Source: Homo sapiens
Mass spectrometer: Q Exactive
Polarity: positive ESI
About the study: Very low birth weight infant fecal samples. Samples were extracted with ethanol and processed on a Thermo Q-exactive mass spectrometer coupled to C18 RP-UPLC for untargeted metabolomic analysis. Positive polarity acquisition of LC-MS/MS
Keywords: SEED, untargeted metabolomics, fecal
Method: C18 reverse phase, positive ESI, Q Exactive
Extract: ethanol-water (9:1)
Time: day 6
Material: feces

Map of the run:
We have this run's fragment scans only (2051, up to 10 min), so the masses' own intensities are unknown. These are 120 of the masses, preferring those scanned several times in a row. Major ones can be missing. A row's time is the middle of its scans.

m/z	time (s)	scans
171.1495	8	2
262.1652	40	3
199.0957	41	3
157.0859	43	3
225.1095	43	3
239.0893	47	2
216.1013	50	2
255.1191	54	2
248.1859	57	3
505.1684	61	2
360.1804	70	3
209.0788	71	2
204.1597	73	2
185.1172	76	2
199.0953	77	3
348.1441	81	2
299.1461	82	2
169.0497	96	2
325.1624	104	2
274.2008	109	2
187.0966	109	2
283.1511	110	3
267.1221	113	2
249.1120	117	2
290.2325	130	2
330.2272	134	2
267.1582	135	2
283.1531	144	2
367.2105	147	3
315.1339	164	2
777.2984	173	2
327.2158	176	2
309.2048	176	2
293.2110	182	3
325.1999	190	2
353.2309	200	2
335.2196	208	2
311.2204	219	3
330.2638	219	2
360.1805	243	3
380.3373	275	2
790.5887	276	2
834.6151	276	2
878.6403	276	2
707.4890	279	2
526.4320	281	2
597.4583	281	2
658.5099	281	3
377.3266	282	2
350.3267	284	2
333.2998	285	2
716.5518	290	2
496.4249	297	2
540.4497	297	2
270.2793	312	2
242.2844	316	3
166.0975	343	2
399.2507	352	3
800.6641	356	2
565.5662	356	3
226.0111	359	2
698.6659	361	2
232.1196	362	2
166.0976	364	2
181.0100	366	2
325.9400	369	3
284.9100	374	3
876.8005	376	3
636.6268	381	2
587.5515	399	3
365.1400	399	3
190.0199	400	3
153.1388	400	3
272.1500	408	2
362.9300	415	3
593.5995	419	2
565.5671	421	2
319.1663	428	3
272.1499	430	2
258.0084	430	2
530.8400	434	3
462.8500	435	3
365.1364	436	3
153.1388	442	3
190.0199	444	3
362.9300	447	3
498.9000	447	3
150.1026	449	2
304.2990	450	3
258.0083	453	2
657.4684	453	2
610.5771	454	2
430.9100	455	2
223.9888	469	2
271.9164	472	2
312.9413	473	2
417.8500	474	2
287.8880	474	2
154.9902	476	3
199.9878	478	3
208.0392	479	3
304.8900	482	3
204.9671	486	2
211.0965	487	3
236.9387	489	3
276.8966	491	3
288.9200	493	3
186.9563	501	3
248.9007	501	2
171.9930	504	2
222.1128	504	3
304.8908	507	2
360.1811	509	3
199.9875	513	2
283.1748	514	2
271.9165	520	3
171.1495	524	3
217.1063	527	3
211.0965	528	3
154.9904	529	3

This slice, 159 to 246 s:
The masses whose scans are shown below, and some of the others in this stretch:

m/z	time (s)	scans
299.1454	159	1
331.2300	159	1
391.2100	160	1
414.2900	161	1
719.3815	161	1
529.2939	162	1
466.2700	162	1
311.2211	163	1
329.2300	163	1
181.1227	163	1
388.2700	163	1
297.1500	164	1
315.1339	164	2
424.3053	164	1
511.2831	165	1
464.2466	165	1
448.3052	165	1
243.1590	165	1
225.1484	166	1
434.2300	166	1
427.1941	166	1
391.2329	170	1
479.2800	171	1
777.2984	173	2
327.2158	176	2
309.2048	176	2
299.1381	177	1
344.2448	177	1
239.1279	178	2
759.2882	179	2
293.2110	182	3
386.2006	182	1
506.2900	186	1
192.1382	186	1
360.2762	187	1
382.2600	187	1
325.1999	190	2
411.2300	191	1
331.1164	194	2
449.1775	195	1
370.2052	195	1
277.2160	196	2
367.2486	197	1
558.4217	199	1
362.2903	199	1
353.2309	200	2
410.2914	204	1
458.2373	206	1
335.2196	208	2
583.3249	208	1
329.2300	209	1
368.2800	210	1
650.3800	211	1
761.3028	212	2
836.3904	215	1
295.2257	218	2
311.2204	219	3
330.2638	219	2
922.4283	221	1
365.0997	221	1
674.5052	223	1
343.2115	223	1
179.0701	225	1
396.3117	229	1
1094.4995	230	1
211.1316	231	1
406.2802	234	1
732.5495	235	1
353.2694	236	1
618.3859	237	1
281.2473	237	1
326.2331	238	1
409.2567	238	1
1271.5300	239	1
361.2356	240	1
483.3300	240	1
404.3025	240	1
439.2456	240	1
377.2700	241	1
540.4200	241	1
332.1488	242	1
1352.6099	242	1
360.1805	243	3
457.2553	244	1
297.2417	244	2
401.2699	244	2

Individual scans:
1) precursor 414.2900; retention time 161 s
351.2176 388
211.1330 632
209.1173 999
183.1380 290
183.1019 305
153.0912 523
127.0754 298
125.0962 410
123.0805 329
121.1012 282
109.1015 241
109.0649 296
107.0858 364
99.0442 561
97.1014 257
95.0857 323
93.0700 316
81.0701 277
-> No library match. Formula: undetermined. Low-mass fragments fit 121.1012 C9H13+, 109.1015 C8H13+, 107.0858 C8H11+, 97.1014 C7H13+, 95.0857 C7H11+, 93.0700 C7H9+, 81.0701 C6H9+.

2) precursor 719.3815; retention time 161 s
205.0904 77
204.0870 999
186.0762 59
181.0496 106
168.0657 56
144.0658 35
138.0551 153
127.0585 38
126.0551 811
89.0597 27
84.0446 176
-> Tentative composition C34H59N2O12S+. Confidence 0.50.
Peak formulas, by exact mass:
  m/z 84.0446 C4H6NO+
  m/z 126.0551 C6H8NO2+
  m/z 138.0551 C7H8NO2+
  m/z 168.0657 C8H10NO3+
  m/z 181.0496 C9H9O4+
  m/z 186.0762 C8H12NO4+
  m/z 204.0870 C8H14NO5+

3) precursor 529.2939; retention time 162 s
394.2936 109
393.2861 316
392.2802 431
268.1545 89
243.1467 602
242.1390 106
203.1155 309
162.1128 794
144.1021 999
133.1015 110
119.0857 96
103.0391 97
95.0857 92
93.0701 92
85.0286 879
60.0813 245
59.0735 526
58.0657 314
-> Tentative composition C26H45N2O7S+. A better scan would help confirm this. Confidence 0.66.
Peak formulas, by exact mass:
  m/z 58.0657 C3H8N+
  m/z 60.0813 C3H10N+
  m/z 85.0286 C4H5O2+
  m/z 93.0701 C7H9+
  m/z 95.0857 C7H11+
  m/z 103.0391 C4H7O3+
  m/z 119.0857 C9H11+
  m/z 133.1015 C10H13+
  m/z 144.1021 C7H14NO2+
  m/z 162.1128 C7H16NO3+
  m/z 242.1390 C12H20NO4+
  m/z 268.1545 C14H22NO4+
  m/z 392.2802 C23H38NO4+
  m/z 393.2861 C20H41O7+
  m/z 394.2936 C23H40NO4+

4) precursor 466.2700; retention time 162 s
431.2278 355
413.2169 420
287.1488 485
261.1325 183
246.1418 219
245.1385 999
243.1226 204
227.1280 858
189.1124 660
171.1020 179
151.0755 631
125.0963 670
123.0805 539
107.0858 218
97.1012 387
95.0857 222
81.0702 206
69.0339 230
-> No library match. Formula: undetermined. Low-mass fragments fit 107.0858 C8H11+, 97.1012 C7H13+, 95.0857 C7H11+, 81.0702 C6H9+, 69.0339 C4H5O+.

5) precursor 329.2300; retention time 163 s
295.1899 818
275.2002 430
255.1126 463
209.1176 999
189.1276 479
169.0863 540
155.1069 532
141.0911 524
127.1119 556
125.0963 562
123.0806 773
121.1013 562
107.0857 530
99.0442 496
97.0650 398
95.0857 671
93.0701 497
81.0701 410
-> Ion C18H33O5+, likely [M+H]+ of C18H32O5; structure open. Confidence 0.81.
Peak formulas, by exact mass:
  m/z 81.0701 C6H9+
  m/z 93.0701 C7H9+
  m/z 95.0857 C7H11+
  m/z 97.0650 C6H9O+
  m/z 99.0442 C5H7O2+
  m/z 107.0857 C8H11+
  m/z 121.1013 C9H13+
  m/z 123.0806 C8H11O+
  m/z 125.0963 C8H13O+
  m/z 127.1119 C8H15O+
  m/z 141.0911 C8H13O2+
  m/z 155.1069 C9H15O2+
  m/z 169.0863 C9H13O3+
  m/z 275.2002 C18H27O2+
  m/z 295.1899 C17H27O4+

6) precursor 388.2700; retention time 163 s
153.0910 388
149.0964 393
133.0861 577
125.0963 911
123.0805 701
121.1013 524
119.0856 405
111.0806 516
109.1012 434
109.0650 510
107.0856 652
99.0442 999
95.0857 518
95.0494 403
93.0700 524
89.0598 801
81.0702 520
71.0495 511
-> Tentative composition C20H38NO6+. Confidence 0.59.
Peak formulas, by exact mass:
  m/z 71.0495 C4H7O+
  m/z 81.0702 C6H9+
  m/z 89.0598 C4H9O2+
  m/z 93.0700 C7H9+
  m/z 95.0494 C6H7O+
  m/z 95.0857 C7H11+
  m/z 99.0442 C5H7O2+
  m/z 107.0856 C8H11+
  m/z 109.0650 C7H9O+
  m/z 109.1012 C8H13+
  m/z 111.0806 C7H11O+
  m/z 119.0856 C9H11+
  m/z 121.1013 C9H13+
  m/z 123.0805 C8H11O+
  m/z 125.0963 C8H13O+
  m/z 133.0861 C6H13O3+
  m/z 149.0964 C10H13O+
  m/z 153.0910 C9H13O2+

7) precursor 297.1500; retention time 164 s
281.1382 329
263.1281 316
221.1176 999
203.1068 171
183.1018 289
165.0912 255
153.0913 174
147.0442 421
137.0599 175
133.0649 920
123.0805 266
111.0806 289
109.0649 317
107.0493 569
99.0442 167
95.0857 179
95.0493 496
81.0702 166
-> Ion C19H21O3+, likely [M+H]+ of C19H20O3; structure open. A better scan would help confirm this. Confidence 0.78.
Peak formulas, by exact mass:
  m/z 81.0702 C6H9+
  m/z 95.0493 C6H7O+
  m/z 95.0857 C7H11+
  m/z 99.0442 C5H7O2+
  m/z 107.0493 C7H7O+
  m/z 109.0649 C7H9O+
  m/z 111.0806 C7H11O+
  m/z 123.0805 C8H11O+
  m/z 133.0649 C9H9O+
  m/z 137.0599 C8H9O2+
  m/z 147.0442 C9H7O2+
  m/z 153.0913 C9H13O2+
  m/z 165.0912 C10H13O2+
  m/z 183.1018 C10H15O3+
  m/z 203.1068 C13H15O2+
  m/z 221.1176 C13H17O3+

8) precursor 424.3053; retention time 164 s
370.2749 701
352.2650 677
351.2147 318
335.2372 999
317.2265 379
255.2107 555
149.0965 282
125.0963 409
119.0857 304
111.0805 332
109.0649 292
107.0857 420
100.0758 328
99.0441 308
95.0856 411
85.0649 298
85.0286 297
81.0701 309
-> Ion C24H42NO5+, likely [M+H]+ of C24H41NO5; structure open. A better scan would help confirm this. Confidence 0.74.
Peak formulas, by exact mass:
  m/z 81.0701 C6H9+
  m/z 85.0286 C4H5O2+
  m/z 85.0649 C5H9O+
  m/z 95.0856 C7H11+
  m/z 99.0441 C5H7O2+
  m/z 100.0758 C5H10NO+
  m/z 107.0857 C8H11+
  m/z 109.0649 C7H9O+
  m/z 111.0805 C7H11O+
  m/z 119.0857 C9H11+
  m/z 125.0963 C8H13O+
  m/z 149.0965 C10H13O+
  m/z 335.2372 C24H31O+
  m/z 351.2147 C20H31O5+
  m/z 352.2650 C24H34NO+
  m/z 370.2749 C24H36NO2+
Structure candidates, most likely first:
  CC(CCC(N)=O)C1CCC2C3C(O)C(O)C4CC(O)CCC4(C)C3CC(O)C12C as [M+H]+ (in silico) 5%
  7-Ketodeoxycholic acid, CC(CCC(=O)O)C1CCC2C3C(=O)CC4CC(O)CCC4(C)C3CC(O)C12C as [M+NH4]+ 3%
  CC(CCC(=O)O)C1CCC2C3C(CC(O)C12C)C1(C)CCC(O)CC1CC3(N)O as [M+H]+ 3%
  other 89%

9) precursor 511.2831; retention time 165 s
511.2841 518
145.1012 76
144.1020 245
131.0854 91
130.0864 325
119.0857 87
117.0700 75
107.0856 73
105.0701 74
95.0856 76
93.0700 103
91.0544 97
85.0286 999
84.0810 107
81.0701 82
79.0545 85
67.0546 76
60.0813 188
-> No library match. Formula candidates: C26H43N2O6S+ 0.28. Low-mass fragments fit 145.1012 C11H13+, 131.0854 C10H11+, 119.0857 C9H11+, 117.0700 C9H9+, 107.0856 C8H11+, 105.0701 C8H9+, 95.0856 C7H11+, 93.0700 C7H9+, 91.0544 C7H7+, 85.0286 C4H5O2+, 84.0810 C5H10N+, 81.0701 C6H9+, 79.0545 C6H7+, 67.0546 C5H7+, 60.0813 C3H10N+. Commonly read as 85.0286 (the acylcarnitine marker), though other structures fit.

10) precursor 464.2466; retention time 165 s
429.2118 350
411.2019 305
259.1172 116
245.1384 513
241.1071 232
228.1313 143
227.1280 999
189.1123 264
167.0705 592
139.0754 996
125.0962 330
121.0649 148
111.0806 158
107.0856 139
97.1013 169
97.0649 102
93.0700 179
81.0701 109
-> Tentative composition C21H38NO10+.
Peak formulas, by exact mass:
  m/z 81.0701 C6H9+
  m/z 93.0700 C7H9+
  m/z 97.0649 C6H9O+
  m/z 97.1013 C7H13+
  m/z 107.0856 C8H11+
  m/z 111.0806 C7H11O+
  m/z 121.0649 C8H9O+
  m/z 125.0962 C8H13O+
  m/z 139.0754 C8H11O2+
  m/z 167.0705 C9H11O3+
  m/z 189.1123 C9H17O4+
  m/z 227.1280 C12H19O4+
  m/z 241.1071 C12H17O5+
  m/z 245.1384 C12H21O5+
  m/z 259.1172 C12H19O6+
  m/z 411.2019 C21H31O8+
  m/z 429.2118 C21H33O9+

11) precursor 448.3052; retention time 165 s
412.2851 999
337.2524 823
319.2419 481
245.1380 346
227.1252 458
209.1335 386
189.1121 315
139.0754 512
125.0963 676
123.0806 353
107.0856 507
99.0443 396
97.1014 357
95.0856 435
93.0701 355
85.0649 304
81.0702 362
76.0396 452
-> Tentative composition C26H42NO5+. Confidence 0.76. Class: Steroids and steroid derivatives.
Peak formulas, by exact mass:
  m/z 76.0396 C2H6NO2+
  m/z 81.0702 C6H9+
  m/z 85.0649 C5H9O+
  m/z 93.0701 C7H9+
  m/z 95.0856 C7H11+
  m/z 97.1014 C7H13+
  m/z 99.0443 C5H7O2+
  m/z 107.0856 C8H11+
  m/z 123.0806 C8H11O+
  m/z 125.0963 C8H13O+
  m/z 139.0754 C8H11O2+
  m/z 189.1121 C9H17O4+
  m/z 209.1335 C16H17+
  m/z 245.1380 C12H21O5+
  m/z 319.2419 C24H31+
  m/z 337.2524 C24H33O+
  m/z 412.2851 C26H38NO3+

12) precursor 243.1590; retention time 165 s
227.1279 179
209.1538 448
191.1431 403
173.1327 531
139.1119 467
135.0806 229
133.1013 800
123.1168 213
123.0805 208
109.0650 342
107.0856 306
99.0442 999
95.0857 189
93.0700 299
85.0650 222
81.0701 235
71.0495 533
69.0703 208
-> Ion C13H23O4+, likely [M+H]+ of C13H22O4; structure open. Confidence 0.89.
Peak formulas, by exact mass:
  m/z 69.0703 C5H9+
  m/z 71.0495 C4H7O+
  m/z 81.0701 C6H9+
  m/z 85.0650 C5H9O+
  m/z 93.0700 C7H9+
  m/z 95.0857 C7H11+
  m/z 99.0442 C5H7O2+
  m/z 107.0856 C8H11+
  m/z 109.0650 C7H9O+
  m/z 123.0805 C8H11O+
  m/z 123.1168 C9H15+
  m/z 133.1013 C10H13+
  m/z 139.1119 C9H15O+
  m/z 227.1279 C12H19O4+

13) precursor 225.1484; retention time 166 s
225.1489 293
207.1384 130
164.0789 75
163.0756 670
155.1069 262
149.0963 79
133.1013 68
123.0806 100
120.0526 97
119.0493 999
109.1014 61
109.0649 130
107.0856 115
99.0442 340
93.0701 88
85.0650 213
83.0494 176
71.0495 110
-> Ion C13H21O3+, likely [M+H]+ of C13H20O3; structure open. Confidence 0.70.
Peak formulas, by exact mass:
  m/z 71.0495 C4H7O+
  m/z 83.0494 C5H7O+
  m/z 85.0650 C5H9O+
  m/z 93.0701 C7H9+
  m/z 99.0442 C5H7O2+
  m/z 107.0856 C8H11+
  m/z 109.0649 C7H9O+
  m/z 109.1014 C8H13+
  m/z 119.0493 C8H7O+
  m/z 123.0806 C8H11O+
  m/z 133.1013 C10H13+
  m/z 149.0963 C10H13O+
  m/z 155.1069 C9H15O2+
  m/z 163.0756 C10H11O2+
  m/z 207.1384 C13H19O2+
  m/z 225.1489 precursor

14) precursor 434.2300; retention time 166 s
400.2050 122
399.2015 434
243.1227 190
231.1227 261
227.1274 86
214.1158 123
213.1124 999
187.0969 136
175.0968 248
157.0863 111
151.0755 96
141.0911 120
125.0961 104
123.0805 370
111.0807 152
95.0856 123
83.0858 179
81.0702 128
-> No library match. Formula: undetermined. Low-mass fragments fit 95.0856 C7H11+, 83.0858 C6H11+, 81.0702 C6H9+.

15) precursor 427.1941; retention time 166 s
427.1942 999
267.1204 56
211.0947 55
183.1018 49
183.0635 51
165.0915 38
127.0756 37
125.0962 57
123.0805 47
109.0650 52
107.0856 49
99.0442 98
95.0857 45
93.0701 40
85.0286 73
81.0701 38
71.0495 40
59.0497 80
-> Ion C19H32NaO9+, likely [M+Na]+ of C19H32O9; structure open. A better scan would help confirm this. Confidence 0.76.
Peak formulas, by exact mass:
  m/z 59.0497 C3H7O+
  m/z 71.0495 C4H7O+
  m/z 81.0701 C6H9+
  m/z 85.0286 C4H5O2+
  m/z 93.0701 C7H9+
  m/z 95.0857 C7H11+
  m/z 99.0442 C5H7O2+
  m/z 107.0856 C8H11+
  m/z 109.0650 C7H9O+
  m/z 123.0805 C8H11O+
  m/z 125.0962 C8H13O+
  m/z 127.0756 C7H11O2+
  m/z 165.0915 C10H13O2+
  m/z 183.0635 C7H12NaO4+
  m/z 183.1018 C10H15O3+
  m/z 211.0947 C9H16NaO4+
  m/z 267.1204 C12H20NaO5+
  m/z 427.1942 precursor

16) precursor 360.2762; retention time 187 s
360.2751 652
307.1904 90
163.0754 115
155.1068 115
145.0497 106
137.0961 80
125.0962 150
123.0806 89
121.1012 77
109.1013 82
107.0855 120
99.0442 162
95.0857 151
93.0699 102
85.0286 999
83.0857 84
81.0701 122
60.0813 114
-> [M+H]+ of CAR 12:0;O, C19H37NO5 (rule-based lipid annotation).
Peak formulas, by exact mass:
  m/z 60.0813 C3H10N+
  m/z 81.0701 C6H9+
  m/z 83.0857 C6H11+
  m/z 85.0286 C4H5O2+
  m/z 93.0699 C7H9+
  m/z 95.0857 C7H11+
  m/z 99.0442 C5H7O2+
  m/z 107.0855 C8H11+
  m/z 109.1013 C8H13+
  m/z 121.1012 C9H13+
  m/z 123.0806 C8H11O+
  m/z 125.0962 C8H13O+
  m/z 137.0961 C9H13O+
  m/z 145.0497 C6H9O4+
  m/z 155.1068 C9H15O2+
  m/z 163.0754 C10H11O2+
  m/z 360.2751 precursor

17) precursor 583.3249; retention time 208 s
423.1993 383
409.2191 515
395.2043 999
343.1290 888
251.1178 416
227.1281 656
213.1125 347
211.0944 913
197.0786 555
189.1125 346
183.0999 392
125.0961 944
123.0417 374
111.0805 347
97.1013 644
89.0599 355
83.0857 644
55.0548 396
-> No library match. Formula: undetermined. Low-mass fragments fit 97.1013 C7H13+, 89.0599 C4H9O2+, 83.0857 C6H11+, 55.0548 C4H7+. Commonly read as 89.0599 (polyethylene glycol unit), though other structures fit.

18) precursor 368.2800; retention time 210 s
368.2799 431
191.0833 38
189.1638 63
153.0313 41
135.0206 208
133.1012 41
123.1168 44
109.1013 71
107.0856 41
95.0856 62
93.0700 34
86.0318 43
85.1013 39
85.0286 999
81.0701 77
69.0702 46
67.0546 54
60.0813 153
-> Composition C21H38NO4+; not identified further. Confidence 1.00.
Peak formulas, by exact mass:
  m/z 60.0813 C3H10N+
  m/z 67.0546 C5H7+
  m/z 69.0702 C5H9+
  m/z 81.0701 C6H9+
  m/z 85.0286 C4H5O2+
  m/z 95.0856 C7H11+
  m/z 107.0856 C8H11+
  m/z 109.1013 C8H13+
  m/z 123.1168 C9H15+
  m/z 133.1012 C10H13+
  m/z 189.1638 C14H21+
  m/z 368.2799 precursor

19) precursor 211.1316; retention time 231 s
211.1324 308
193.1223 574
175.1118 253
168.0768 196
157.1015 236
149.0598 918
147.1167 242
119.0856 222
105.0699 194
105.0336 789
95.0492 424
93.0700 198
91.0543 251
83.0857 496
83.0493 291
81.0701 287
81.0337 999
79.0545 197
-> Ion C12H19O3+, likely [M+H]+ of C12H18O3; structure open. A better scan would help confirm this. Confidence 0.82.
Peak formulas, by exact mass:
  m/z 79.0545 C6H7+
  m/z 81.0337 C5H5O+
  m/z 81.0701 C6H9+
  m/z 83.0493 C5H7O+
  m/z 83.0857 C6H11+
  m/z 91.0543 C7H7+
  m/z 93.0700 C7H9+
  m/z 95.0492 C6H7O+
  m/z 105.0336 C7H5O+
  m/z 105.0699 C8H9+
  m/z 119.0856 C9H11+
  m/z 147.1167 C11H15+
  m/z 149.0598 C9H9O2+
  m/z 157.1015 C12H13+
  m/z 175.1118 C12H15O+
  m/z 193.1223 C12H17O2+
  m/z 211.1324 precursor

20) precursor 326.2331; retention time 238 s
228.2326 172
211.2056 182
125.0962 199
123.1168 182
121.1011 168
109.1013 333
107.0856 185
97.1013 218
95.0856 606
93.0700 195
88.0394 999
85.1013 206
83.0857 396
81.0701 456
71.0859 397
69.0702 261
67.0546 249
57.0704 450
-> [M+H-H2O]+ of C18H33NO5; a weak lead is N-Myristoyl Aspartic acid, CCCCCCCCCCCCCC(=O)NC(CC(=O)O)C(=O)O or something close to it. Confidence 0.50.
Peak formulas, by exact mass:
  m/z 57.0704 C4H9+
  m/z 67.0546 C5H7+
  m/z 69.0702 C5H9+
  m/z 71.0859 C5H11+
  m/z 81.0701 C6H9+
  m/z 83.0857 C6H11+
  m/z 85.1013 C6H13+
  m/z 88.0394 C3H6NO2+
  m/z 93.0700 C7H9+
  m/z 95.0856 C7H11+
  m/z 97.1013 C7H13+
  m/z 107.0856 C8H11+
  m/z 109.1013 C8H13+
  m/z 121.1011 C9H13+
  m/z 123.1168 C9H15+
  m/z 125.0962 C8H13O+
  m/z 211.2056 C14H27O+
  m/z 228.2326 C14H30NO+
Structure candidates for C18H33NO5 [M+H-H2O]+, most likely first:
  N-Myristoyl Aspartic acid, CCCCCCCCCCCCCC(=O)NC(CC(=O)O)C(=O)O 26%
  other 74%

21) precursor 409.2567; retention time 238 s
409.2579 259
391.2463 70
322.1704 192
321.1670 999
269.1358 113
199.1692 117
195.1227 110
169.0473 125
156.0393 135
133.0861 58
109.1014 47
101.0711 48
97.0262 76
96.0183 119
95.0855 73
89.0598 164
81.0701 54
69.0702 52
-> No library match. Formula candidates: C19H33N6O4+ 0.10. Low-mass fragments fit 96.0183 C3H2N3O+, 95.0855 C7H11+, 89.0598 C4H9O2+, 81.0701 C6H9+, 69.0702 C5H9+. Commonly read as 89.0598 (polyethylene glycol unit), though other structures fit.

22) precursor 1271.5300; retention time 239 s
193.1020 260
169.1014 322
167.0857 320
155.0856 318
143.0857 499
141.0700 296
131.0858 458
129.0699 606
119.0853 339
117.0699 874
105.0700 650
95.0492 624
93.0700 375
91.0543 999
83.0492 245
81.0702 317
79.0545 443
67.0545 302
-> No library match. Formula: undetermined. Low-mass fragments fit 169.1014 C13H13+, 155.0856 C12H11+, 143.0857 C11H11+, 141.0700 C11H9+, 131.0858 C10H11+, 129.0699 C10H9+, 119.0853 C9H11+, 117.0699 C9H9+, 105.0700 C8H9+, 93.0700 C7H9+, 91.0543 C7H7+, 81.0702 C6H9+, 79.0545 C6H7+, 67.0545 C5H7+. Commonly read as 91.0543 (benzyl or tropylium), though other structures fit.

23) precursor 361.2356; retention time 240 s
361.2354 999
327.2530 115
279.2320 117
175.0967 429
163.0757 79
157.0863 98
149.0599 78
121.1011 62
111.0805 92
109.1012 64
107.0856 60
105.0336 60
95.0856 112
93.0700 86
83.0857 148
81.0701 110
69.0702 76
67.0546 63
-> Ion C20H34NaO4+, likely [M+Na]+ of C20H34O4; structure open. Confidence 0.83.
Peak formulas, by exact mass:
  m/z 67.0546 C5H7+
  m/z 69.0702 C5H9+
  m/z 81.0701 C6H9+
  m/z 83.0857 C6H11+
  m/z 93.0700 C7H9+
  m/z 95.0856 C7H11+
  m/z 105.0336 C7H5O+
  m/z 107.0856 C8H11+
  m/z 109.1012 C8H13+
  m/z 111.0805 C7H11O+
  m/z 121.1011 C9H13+
  m/z 149.0599 C9H9O2+
  m/z 157.0863 C8H13O3+
  m/z 163.0757 C10H11O2+
  m/z 175.0967 C8H15O4+
  m/z 279.2320 C18H31O2+
  m/z 361.2354 precursor

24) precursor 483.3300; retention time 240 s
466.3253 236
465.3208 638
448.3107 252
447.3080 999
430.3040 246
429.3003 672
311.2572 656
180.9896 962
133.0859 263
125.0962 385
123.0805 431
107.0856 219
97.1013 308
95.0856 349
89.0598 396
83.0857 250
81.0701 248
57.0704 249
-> Tentative composition C27H47O7+. A better scan would help confirm this. Confidence 0.77.
Peak formulas, by exact mass:
  m/z 57.0704 C4H9+
  m/z 81.0701 C6H9+
  m/z 83.0857 C6H11+
  m/z 95.0856 C7H11+
  m/z 97.1013 C7H13+
  m/z 107.0856 C8H11+
  m/z 123.0805 C8H11O+
  m/z 125.0962 C8H13O+
  m/z 311.2572 C19H35O3+
  m/z 429.3003 C27H41O4+
  m/z 447.3080 C27H43O5+
  m/z 465.3208 C27H45O6+

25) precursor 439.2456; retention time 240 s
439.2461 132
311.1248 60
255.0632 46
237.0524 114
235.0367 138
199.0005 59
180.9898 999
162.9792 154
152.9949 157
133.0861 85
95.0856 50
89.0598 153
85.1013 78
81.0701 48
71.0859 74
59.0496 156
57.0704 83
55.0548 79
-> Ion C20H40O8P+, likely [M+H]+ of C20H39O8P; structure open. Confidence 0.76.
Peak formulas, by exact mass:
  m/z 55.0548 C4H7+
  m/z 57.0704 C4H9+
  m/z 59.0496 C3H7O+
  m/z 71.0859 C5H11+
  m/z 81.0701 C6H9+
  m/z 85.1013 C6H13+
  m/z 89.0598 C4H9O2+
  m/z 95.0856 C7H11+
  m/z 133.0861 C6H13O3+
  m/z 152.9949 C3H6O5P+
  m/z 162.9792 C4H4O5P+
  m/z 180.9898 C4H6O6P+
  m/z 199.0005 C4H8O7P+
  m/z 235.0367 C8H12O6P+
  m/z 237.0524 C8H14O6P+
  m/z 255.0632 C8H16O7P+
  m/z 311.1248 C12H24O7P+
  m/z 439.2461 precursor
Structure candidates for C20H39O8P [M+H]+, most likely first:
  CCCCOC(=O)C(CC(=O)OCCCCO)P(=O)(OCCCC)OCCCC (in silico) 12%
  CCCCOC(=O)C(CC(=O)OCC(O)CC)P(=O)(OCCCC)OCCCC (in silico) 3%
  other 85%

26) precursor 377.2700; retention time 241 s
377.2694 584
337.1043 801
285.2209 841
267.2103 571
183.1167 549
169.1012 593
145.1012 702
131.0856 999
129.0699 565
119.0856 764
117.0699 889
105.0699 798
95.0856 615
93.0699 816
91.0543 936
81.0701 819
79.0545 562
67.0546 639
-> Probably MG 20:5, C23H36O4, as [M+H]+. Confidence 0.74.
Peak formulas, by exact mass:
  m/z 67.0546 C5H7+
  m/z 79.0545 C6H7+
  m/z 81.0701 C6H9+
  m/z 91.0543 C7H7+
  m/z 93.0699 C7H9+
  m/z 95.0856 C7H11+
  m/z 105.0699 C8H9+
  m/z 117.0699 C9H9+
  m/z 119.0856 C9H11+
  m/z 129.0699 C10H9+
  m/z 131.0856 C10H11+
  m/z 145.1012 C11H13+
  m/z 169.1012 C13H13+
  m/z 183.1167 C14H15+
  m/z 267.2103 C20H27+
  m/z 285.2209 C20H29O+
  m/z 377.2694 precursor

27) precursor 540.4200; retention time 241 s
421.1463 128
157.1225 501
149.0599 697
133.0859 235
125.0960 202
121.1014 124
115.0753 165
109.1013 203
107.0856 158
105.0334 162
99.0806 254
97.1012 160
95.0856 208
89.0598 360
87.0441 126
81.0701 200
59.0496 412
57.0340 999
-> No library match. Formula: undetermined. Low-mass fragments fit 121.1014 C9H13+, 109.1013 C8H13+, 107.0856 C8H11+, 97.1012 C7H13+, 95.0856 C7H11+, 89.0598 C4H9O2+, 87.0441 C4H7O2+, 81.0701 C6H9+, 59.0496 C3H7O+, 57.0340 C3H5O+. Commonly read as 89.0598 (polyethylene glycol unit), though other structures fit.

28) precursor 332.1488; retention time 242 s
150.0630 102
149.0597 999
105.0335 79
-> [M+NH4]+ of C18H18O5; best candidate, uncertain: Diethylene glycol dibenzoate, O=C(OCCOCCOC(=O)c1ccccc1)c1ccccc1. Confidence 0.70. Class: Benzene and substituted derivatives.
Peak formulas, by exact mass:
  m/z 105.0335 C7H5O+
  m/z 149.0597 C9H9O2+
Structure candidates for C18H18O5 [M+NH4]+, most likely first:
  Diethylene glycol dibenzoate, O=C(OCCOCCOC(=O)c1ccccc1)c1ccccc1 70%
  other 30%

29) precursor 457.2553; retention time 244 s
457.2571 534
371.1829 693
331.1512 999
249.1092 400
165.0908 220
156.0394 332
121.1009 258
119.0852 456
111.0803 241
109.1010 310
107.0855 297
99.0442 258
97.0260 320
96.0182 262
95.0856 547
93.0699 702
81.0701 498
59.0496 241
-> Tentative composition C25H38NaO6+. Confidence 0.51.
Peak formulas, by exact mass:
  m/z 59.0496 C3H7O+
  m/z 81.0701 C6H9+
  m/z 93.0699 C7H9+
  m/z 95.0856 C7H11+
  m/z 97.0260 C3H6NaO2+
  m/z 99.0442 C5H7O2+
  m/z 107.0855 C8H11+
  m/z 109.1010 C8H13+
  m/z 111.0803 C7H11O+
  m/z 119.0852 C9H11+
  m/z 121.1009 C9H13+
  m/z 165.0908 C10H13O2+
  m/z 249.1092 C12H18NaO4+
  m/z 331.1512 C17H24NaO5+
  m/z 371.1829 C20H28NaO5+
  m/z 457.2571 precursor

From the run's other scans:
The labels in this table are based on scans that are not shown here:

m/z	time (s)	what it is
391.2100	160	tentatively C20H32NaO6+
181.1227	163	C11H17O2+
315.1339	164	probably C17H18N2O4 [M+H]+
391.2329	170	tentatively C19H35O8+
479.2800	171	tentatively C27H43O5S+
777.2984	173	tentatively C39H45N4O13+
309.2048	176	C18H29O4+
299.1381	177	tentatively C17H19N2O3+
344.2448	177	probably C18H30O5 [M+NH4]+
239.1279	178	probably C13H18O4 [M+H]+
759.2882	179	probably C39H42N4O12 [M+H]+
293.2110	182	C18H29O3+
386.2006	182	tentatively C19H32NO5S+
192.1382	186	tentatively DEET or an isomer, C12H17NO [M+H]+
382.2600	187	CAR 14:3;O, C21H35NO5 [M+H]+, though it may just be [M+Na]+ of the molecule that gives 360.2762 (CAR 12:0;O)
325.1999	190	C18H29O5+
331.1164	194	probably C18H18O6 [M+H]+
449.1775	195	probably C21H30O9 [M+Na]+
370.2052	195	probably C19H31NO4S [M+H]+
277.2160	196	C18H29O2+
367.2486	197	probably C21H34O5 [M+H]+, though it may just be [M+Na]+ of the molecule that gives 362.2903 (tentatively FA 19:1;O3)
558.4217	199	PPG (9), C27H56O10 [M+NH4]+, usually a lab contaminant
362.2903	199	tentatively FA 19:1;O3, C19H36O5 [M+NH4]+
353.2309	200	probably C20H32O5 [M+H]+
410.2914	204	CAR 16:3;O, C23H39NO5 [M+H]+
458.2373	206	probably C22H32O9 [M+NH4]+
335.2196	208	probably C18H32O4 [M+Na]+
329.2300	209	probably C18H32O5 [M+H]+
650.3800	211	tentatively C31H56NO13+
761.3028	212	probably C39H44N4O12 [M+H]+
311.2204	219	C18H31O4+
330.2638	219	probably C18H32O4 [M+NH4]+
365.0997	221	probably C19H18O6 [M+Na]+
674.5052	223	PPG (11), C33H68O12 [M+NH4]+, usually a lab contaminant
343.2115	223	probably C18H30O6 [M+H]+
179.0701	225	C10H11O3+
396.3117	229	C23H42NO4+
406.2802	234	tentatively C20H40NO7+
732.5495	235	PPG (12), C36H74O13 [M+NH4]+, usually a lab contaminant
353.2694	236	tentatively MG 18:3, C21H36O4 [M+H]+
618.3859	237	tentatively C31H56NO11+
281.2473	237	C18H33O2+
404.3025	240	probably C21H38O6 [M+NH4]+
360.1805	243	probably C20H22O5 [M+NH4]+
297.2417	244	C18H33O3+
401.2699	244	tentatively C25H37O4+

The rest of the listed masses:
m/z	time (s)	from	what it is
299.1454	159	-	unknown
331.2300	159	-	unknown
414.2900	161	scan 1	unknown
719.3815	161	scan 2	tentatively C34H59N2O12S+
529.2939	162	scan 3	tentatively C26H45N2O7S+
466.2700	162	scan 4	unknown
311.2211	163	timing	probably [M+H-H2O]+ of the molecule that gives 329.2300 (C18H32O5)
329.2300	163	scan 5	probably C18H32O5 [M+H]+
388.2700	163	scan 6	tentatively C20H38NO6+
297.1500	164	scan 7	probably C19H20O3 [M+H]+
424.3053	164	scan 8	probably C24H41NO5 [M+H]+
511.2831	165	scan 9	unknown
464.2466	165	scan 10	tentatively C21H38NO10+
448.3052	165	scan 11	tentatively C26H42NO5+
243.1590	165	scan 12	probably C13H22O4 [M+H]+
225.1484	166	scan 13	probably C13H20O3 [M+H]+
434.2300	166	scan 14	unknown
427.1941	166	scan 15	probably C19H32O9 [M+Na]+
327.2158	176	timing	probably [M+H]+ of the molecule that gives 344.2448 (C18H30O5)
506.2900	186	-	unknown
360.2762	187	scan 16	CAR 12:0;O, C19H37NO5 [M+H]+
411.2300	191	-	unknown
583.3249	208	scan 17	unknown
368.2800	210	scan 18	C21H38NO4+
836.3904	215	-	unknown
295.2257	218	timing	probably [M+H-H2O]+ of the molecule that gives 330.2638 (C18H32O4)
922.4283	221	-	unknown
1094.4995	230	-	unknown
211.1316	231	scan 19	probably C12H18O3 [M+H]+
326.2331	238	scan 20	tentatively N-Myristoyl Aspartic acid or an isomer, C18H33NO5 [M+H-H2O]+
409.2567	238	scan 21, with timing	probably [M+Na]+ of the molecule that gives 404.3025 (C21H38O6)
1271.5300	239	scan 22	unknown
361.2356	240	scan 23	probably C20H34O4 [M+Na]+
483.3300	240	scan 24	tentatively C27H47O7+
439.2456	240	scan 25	probably C20H39O8P [M+H]+
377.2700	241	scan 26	likely MG 20:5, C23H36O4 [M+H]+
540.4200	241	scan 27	unknown
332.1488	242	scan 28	tentatively Diethylene glycol dibenzoate, C18H18O5 [M+NH4]+, usually a lab contaminant
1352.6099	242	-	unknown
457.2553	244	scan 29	tentatively C25H38NaO6+

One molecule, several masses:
- At 163 s, 2 masses probably come from one molecule, C18H32O5: 329.2300 [M+H]+ and 311.2211 [M+H-H2O]+.
- At 177 s, 2 masses probably come from one molecule, C18H30O5: 344.2448 [M+NH4]+ and 327.2158 [M+H]+.
- At 219 s, 2 masses probably come from one molecule, C18H32O4: 330.2638 [M+NH4]+ and 295.2257 [M+H-H2O]+.
- At 240 s, 2 masses probably come from one molecule, C21H38O6: 404.3025 [M+NH4]+ and 409.2567 [M+Na]+.